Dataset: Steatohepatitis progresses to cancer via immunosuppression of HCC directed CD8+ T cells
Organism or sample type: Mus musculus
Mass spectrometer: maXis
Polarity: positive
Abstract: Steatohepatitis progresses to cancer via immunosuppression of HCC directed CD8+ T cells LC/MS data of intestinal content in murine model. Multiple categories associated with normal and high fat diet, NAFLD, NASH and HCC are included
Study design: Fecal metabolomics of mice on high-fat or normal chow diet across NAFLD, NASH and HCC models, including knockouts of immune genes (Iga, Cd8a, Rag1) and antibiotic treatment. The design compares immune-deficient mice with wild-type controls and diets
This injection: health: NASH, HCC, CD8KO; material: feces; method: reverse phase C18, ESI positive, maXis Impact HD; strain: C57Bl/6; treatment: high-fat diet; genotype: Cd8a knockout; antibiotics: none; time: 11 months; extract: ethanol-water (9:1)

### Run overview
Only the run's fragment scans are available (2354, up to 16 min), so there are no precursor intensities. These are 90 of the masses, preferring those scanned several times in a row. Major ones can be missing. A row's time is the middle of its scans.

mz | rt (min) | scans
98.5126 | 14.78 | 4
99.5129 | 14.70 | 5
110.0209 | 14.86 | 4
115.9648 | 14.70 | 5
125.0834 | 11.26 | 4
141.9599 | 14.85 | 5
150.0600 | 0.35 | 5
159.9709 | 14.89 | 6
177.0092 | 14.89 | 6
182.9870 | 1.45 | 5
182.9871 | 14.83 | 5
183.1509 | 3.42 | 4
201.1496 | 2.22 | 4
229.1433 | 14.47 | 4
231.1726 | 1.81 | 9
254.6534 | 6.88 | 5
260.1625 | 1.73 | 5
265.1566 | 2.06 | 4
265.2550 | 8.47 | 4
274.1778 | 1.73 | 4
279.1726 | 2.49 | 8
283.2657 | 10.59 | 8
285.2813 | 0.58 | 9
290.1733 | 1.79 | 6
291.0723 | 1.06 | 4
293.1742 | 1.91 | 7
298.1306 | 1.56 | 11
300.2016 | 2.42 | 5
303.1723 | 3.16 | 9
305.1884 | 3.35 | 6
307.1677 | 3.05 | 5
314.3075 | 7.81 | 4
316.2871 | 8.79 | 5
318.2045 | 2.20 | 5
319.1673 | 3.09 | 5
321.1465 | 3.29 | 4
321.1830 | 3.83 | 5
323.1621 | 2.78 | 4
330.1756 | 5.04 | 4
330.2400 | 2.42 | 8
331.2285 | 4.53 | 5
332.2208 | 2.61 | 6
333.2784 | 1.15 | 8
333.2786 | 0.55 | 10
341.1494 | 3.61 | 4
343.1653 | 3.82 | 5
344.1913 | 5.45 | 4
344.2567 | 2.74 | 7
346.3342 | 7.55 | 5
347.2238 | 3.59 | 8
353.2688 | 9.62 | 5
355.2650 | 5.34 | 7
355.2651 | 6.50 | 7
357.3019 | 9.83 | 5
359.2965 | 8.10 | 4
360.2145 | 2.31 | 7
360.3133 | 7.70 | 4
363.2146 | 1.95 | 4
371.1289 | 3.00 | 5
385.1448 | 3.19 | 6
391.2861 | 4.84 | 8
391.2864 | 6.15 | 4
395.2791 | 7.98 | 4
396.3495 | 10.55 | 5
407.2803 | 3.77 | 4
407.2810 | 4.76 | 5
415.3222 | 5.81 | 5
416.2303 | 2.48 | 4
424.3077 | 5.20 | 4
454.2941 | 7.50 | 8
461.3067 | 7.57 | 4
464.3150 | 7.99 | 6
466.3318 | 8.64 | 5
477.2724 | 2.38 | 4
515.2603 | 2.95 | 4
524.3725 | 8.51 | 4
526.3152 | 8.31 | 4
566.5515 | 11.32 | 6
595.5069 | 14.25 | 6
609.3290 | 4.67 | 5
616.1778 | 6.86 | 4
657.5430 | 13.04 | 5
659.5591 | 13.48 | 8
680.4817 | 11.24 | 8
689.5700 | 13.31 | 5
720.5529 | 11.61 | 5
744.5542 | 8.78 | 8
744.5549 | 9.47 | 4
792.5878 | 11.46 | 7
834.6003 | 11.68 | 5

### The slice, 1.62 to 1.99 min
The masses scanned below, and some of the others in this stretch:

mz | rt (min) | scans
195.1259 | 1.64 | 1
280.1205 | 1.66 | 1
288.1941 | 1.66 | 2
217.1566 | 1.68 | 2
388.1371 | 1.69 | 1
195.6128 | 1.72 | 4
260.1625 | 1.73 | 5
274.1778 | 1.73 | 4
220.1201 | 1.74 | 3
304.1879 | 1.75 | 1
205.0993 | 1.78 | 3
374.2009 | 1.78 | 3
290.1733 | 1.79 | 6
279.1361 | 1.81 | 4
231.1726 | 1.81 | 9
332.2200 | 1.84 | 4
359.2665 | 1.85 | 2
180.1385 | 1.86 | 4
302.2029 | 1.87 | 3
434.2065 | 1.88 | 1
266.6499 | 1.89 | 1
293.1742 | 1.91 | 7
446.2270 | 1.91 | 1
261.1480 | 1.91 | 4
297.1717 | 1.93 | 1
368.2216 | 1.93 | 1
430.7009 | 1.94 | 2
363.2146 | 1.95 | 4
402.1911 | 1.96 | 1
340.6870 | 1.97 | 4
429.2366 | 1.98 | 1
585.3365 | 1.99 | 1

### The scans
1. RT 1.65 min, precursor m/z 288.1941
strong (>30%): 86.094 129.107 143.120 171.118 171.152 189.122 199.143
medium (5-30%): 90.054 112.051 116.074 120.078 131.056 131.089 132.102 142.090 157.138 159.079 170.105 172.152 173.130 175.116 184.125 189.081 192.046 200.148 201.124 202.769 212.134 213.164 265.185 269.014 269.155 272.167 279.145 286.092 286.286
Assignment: Best ion formula, uncertain: C13H26N3O4+. This scan alone may not settle the call. Much of the strong signal is not assigned to this ion.

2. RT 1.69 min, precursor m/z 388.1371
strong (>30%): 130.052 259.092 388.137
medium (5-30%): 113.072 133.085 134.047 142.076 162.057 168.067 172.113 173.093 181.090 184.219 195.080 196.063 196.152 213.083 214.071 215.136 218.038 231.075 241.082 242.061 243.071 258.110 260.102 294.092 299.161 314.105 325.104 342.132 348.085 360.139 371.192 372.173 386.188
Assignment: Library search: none. Tentative formulas, best first: C16H18N7O5+ 0.23. Mass differences fit CO to 360.139, CH2O2 to 342.132, C5H7NO3 to 259.092. Low-mass fragments fit 113.072 C5H9N2O+.

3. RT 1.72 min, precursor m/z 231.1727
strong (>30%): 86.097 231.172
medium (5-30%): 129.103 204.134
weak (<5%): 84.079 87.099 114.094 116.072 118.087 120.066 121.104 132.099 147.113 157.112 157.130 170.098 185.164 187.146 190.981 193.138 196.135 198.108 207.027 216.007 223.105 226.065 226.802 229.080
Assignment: Likely formula C11H22N2O3 ([M+H]+, ion C11H23N2O3+). Class: Carboxylic acids and derivatives.
Assigned peaks: 86.097 = C5H12N+; 116.072 = C5H10NO2+; 120.066 = C4H10NO3+; 129.103 = C6H13N2O+; 147.113 = C6H15N2O2+; 185.164 = C10H21N2O+; 187.146 = C9H19N2O2+; 231.172 = precursor

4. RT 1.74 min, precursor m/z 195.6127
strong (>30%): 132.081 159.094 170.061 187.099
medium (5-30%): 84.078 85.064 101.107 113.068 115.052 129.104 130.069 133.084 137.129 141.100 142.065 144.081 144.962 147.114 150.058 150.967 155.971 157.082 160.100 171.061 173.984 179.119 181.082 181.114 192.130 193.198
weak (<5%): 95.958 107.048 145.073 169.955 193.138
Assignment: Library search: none. No confident formula.

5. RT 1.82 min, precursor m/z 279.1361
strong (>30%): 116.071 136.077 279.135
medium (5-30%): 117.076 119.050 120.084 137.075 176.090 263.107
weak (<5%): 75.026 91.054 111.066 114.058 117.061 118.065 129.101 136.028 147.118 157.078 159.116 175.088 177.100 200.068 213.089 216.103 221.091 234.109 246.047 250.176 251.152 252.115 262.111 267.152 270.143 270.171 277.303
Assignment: [M+H]+ of C14H18N2O4. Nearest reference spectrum tyrosyl-proline, NC(Cc1ccc(O)cc1)C(=O)N1CCCC1C(=O)O; the fit is partial, so an isomer is as likely.
Assigned peaks: 91.054 = C7H7+; 116.071 = C5H10NO2+; 119.050 = C8H7O+; 136.077 = C8H10NO+; 216.103 = C13H14NO2+; 279.135 = precursor

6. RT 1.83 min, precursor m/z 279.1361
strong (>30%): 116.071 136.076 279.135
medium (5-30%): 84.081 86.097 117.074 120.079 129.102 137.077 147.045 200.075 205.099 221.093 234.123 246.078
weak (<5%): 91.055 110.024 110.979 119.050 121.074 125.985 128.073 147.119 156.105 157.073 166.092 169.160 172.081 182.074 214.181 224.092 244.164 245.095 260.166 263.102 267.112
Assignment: Tentative: tyrosyl-proline (C14H18N2O4, [M+H]+), NC(Cc1ccc(O)cc1)C(=O)N1CCCC1C(=O)O, or a close isomer. Compound class: Carboxylic acids and derivatives.
Assigned peaks: 84.081 = C5H10N+; 86.097 = C5H12N+; 91.055 = C7H7+; 116.071 = C5H10NO2+; 119.050 = C8H7O+; 120.079 = C8H10N+; 136.076 = C8H10NO+; 147.045 = C9H7O2+; 279.135 = precursor

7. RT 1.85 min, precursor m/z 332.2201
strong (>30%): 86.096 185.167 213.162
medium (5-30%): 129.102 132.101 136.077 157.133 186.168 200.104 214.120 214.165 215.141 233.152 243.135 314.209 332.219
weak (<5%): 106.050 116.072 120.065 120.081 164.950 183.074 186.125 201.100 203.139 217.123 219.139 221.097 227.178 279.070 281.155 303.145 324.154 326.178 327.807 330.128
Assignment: Likely formula C15H29N3O5 ([M+H]+, ion C15H30N3O5+).
Ranked candidates for C15H29N3O5 [M+H]+: Ile-Val-Thr, CCC(C)C(N)C(=O)NC(C(=O)NC(C(=O)O)C(C)O)C(C)C: 6%; Leu-Val-Thr, CC(C)CC(N)C(=O)NC(C(=O)NC(C(=O)O)C(C)O)C(C)C: 6%; not listed: 88%
Assigned peaks: 86.096 = C5H12N+; 120.065 = C4H10NO3+; 129.102 = C6H13N2O+; 132.101 = C6H14NO2+; 136.077 = C8H10NO+; 157.133 = C8H17N2O+; 185.167 = C10H21N2O+; 213.162 = C11H21N2O2+; 217.123 = C14H17O2+; 243.135 = C11H19N2O4+; 314.209 = C15H28N3O4+; 332.219 = precursor

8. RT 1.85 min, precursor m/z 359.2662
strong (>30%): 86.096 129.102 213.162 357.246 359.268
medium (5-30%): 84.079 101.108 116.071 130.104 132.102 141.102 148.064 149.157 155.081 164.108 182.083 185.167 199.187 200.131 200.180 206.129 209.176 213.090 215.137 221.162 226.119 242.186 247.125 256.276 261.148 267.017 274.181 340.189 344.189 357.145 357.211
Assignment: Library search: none. Tentative formulas, best first: C17H35N4O4+ 0.09. Low-mass fragments fit 116.071 C5H10NO2+, 101.108 C5H13N2+, 86.096 C5H12N+, 84.079 C5H10N+. Often a marker: 86.096 (leucine or isoleucine immonium), 84.079 (lysine or pipecolate immonium); isomers are possible.

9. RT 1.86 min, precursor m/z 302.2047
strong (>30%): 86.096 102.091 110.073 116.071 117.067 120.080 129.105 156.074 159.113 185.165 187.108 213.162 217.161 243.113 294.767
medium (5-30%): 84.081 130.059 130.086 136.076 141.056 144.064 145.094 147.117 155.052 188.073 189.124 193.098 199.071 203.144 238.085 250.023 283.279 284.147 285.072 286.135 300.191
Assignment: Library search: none. No confident formula. Low-mass fragments fit 116.071 C5H10NO2+, 86.096 C5H12N+, 84.081 C5H10N+. Often a marker: 86.096 (leucine or isoleucine immonium), 84.081 (lysine or pipecolate immonium); isomers are possible.

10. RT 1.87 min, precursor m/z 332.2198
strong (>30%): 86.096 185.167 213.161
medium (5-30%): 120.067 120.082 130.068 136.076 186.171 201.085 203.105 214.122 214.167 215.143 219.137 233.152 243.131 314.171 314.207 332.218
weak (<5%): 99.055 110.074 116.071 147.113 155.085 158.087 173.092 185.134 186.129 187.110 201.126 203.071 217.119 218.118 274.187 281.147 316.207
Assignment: Likely formula C15H29N3O5 ([M+H]+, ion C15H30N3O5+).
Ranked candidates for C15H29N3O5 [M+H]+: Ile-Val-Thr, CCC(C)C(N)C(=O)NC(C(=O)NC(C(=O)O)C(C)O)C(C)C: 6%; Leu-Val-Thr, CC(C)CC(N)C(=O)NC(C(=O)NC(C(=O)O)C(C)O)C(C)C: 6%; not listed: 88%
Assigned peaks: 86.096 = C5H12N+; 116.071 = C5H10NO2+; 120.067 = C4H10NO3+; 120.082 = C8H10N+; 136.076 = C8H10NO+; 147.113 = C6H15N2O2+; 173.092 = C7H13N2O3+; 186.129 = C13H16N+; 187.110 = C13H15O+; 201.085 = C8H13N2O4+; 203.105 = C13H15O2+; 213.161 = C11H21N2O2+; 214.122 = C14H16NO+; 217.119 = C9H17N2O4+; 218.118 = C13H16NO2+; 219.137 = C14H19O2+; 243.131 = C11H19N2O4+; 314.207 = C15H28N3O4+; 332.218 = precursor

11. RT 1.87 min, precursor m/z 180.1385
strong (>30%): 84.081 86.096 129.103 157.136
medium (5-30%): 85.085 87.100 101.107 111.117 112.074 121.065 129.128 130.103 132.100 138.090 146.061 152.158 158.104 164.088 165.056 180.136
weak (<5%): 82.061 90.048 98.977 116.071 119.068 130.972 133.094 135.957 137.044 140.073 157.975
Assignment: Best ion formula, uncertain: C11H18NO+. The call may need more than this one scan. Much of the strong signal is not assigned to this ion.

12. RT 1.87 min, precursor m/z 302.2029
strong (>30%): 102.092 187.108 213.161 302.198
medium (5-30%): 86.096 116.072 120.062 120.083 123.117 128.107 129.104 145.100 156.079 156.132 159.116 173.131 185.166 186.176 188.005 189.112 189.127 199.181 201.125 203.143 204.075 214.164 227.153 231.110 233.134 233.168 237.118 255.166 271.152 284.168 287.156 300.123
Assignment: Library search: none. No confident formula. Low-mass fragments fit 86.096 C5H12N+. Often a marker: 86.096 (leucine or isoleucine immonium); isomers are possible.

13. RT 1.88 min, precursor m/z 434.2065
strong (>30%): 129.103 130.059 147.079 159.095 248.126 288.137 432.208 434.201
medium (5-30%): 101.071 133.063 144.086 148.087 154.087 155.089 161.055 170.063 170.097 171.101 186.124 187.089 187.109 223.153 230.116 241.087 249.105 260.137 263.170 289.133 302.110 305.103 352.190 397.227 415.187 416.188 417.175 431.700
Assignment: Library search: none. No confident formula. Low-mass fragments fit 170.097 C12H12N+, 101.071 C4H9N2O+.

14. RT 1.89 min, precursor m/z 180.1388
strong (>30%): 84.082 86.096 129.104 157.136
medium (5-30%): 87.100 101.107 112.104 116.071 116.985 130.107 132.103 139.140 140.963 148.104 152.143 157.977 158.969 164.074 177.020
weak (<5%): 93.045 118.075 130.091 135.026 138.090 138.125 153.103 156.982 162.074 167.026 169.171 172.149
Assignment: Best ion formula, uncertain: C11H18NO+. The call may need more than this one scan. Much of the strong signal is not assigned to this ion.

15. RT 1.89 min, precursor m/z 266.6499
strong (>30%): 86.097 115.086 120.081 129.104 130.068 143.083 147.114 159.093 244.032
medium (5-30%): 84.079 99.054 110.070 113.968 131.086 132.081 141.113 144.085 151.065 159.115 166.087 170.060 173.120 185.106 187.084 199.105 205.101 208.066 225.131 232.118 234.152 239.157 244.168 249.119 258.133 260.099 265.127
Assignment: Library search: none. No confident formula.

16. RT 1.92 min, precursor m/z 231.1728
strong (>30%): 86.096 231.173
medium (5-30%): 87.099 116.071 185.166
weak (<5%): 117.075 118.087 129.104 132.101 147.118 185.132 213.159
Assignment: Likely formula C11H22N2O3 ([M+H]+, ion C11H23N2O3+). Class: Carboxylic acids and derivatives.
Assigned peaks: 86.096 = C5H12N+; 116.071 = C5H10NO2+; 118.087 = C5H12NO2+; 132.101 = C6H14NO2+; 185.166 = C10H21N2O+; 231.173 = precursor

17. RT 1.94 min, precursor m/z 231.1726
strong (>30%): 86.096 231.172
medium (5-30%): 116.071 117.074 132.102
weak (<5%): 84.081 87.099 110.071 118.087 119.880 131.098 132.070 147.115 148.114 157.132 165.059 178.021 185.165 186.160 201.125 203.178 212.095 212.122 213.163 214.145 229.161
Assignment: Likely formula C11H22N2O3 ([M+H]+, ion C11H23N2O3+).
Assigned peaks: 84.081 = C5H10N+; 86.096 = C5H12N+; 116.071 = C5H10NO2+; 118.087 = C5H12NO2+; 132.102 = C6H14NO2+; 185.165 = C10H21N2O+; 231.172 = precursor

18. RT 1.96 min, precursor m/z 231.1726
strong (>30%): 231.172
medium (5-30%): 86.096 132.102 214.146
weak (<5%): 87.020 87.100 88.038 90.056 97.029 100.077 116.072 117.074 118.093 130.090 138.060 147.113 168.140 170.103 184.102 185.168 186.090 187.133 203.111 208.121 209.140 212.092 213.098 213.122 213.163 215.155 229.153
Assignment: Likely formula C11H22N2O3 ([M+H]+, ion C11H23N2O3+). Class: Carboxylic acids and derivatives. This scan alone may not settle the call.
Ranked candidates for C11H22N2O3 [M+H]+: 2-(5-aminopentanoylamino)-4-methylpentanoic acid, CC(C)CC(NC(=O)CCCCN)C(=O)O: 16%; not listed: 84%
Assigned peaks: 86.096 = C5H12N+; 88.038 = C3H6NO2+; 100.077 = C5H10NO+; 132.102 = C6H14NO2+; 147.113 = C6H15N2O2+; 187.133 = C10H19O3+; 231.172 = precursor

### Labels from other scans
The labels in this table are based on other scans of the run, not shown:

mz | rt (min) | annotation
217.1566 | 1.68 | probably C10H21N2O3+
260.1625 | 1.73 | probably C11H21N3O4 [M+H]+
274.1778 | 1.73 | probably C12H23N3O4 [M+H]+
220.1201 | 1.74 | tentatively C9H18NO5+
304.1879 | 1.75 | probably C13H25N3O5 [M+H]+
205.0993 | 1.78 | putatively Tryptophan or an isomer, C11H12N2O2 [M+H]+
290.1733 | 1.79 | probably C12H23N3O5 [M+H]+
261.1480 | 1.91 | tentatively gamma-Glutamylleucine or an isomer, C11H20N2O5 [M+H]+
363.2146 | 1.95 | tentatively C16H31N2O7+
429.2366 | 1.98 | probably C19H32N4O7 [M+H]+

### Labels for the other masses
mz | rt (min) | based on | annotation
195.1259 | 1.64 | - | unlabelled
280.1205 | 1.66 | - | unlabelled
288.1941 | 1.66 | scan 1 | tentatively C13H26N3O4+ (the spectrum may be mixed)
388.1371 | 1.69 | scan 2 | unlabelled
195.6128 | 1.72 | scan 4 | unlabelled
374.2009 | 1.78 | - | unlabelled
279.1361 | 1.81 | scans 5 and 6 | tentatively tyrosyl-proline or an isomer, C14H18N2O4 [M+H]+
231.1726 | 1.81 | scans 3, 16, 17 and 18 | probably C11H22N2O3 [M+H]+
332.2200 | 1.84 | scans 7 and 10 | probably C15H29N3O5 [M+H]+
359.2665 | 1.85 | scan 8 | unlabelled
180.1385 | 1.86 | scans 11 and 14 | tentatively C11H18NO+ (the spectrum may be mixed)
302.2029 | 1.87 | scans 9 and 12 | unlabelled
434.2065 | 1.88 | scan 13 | unlabelled
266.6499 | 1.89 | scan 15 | unlabelled
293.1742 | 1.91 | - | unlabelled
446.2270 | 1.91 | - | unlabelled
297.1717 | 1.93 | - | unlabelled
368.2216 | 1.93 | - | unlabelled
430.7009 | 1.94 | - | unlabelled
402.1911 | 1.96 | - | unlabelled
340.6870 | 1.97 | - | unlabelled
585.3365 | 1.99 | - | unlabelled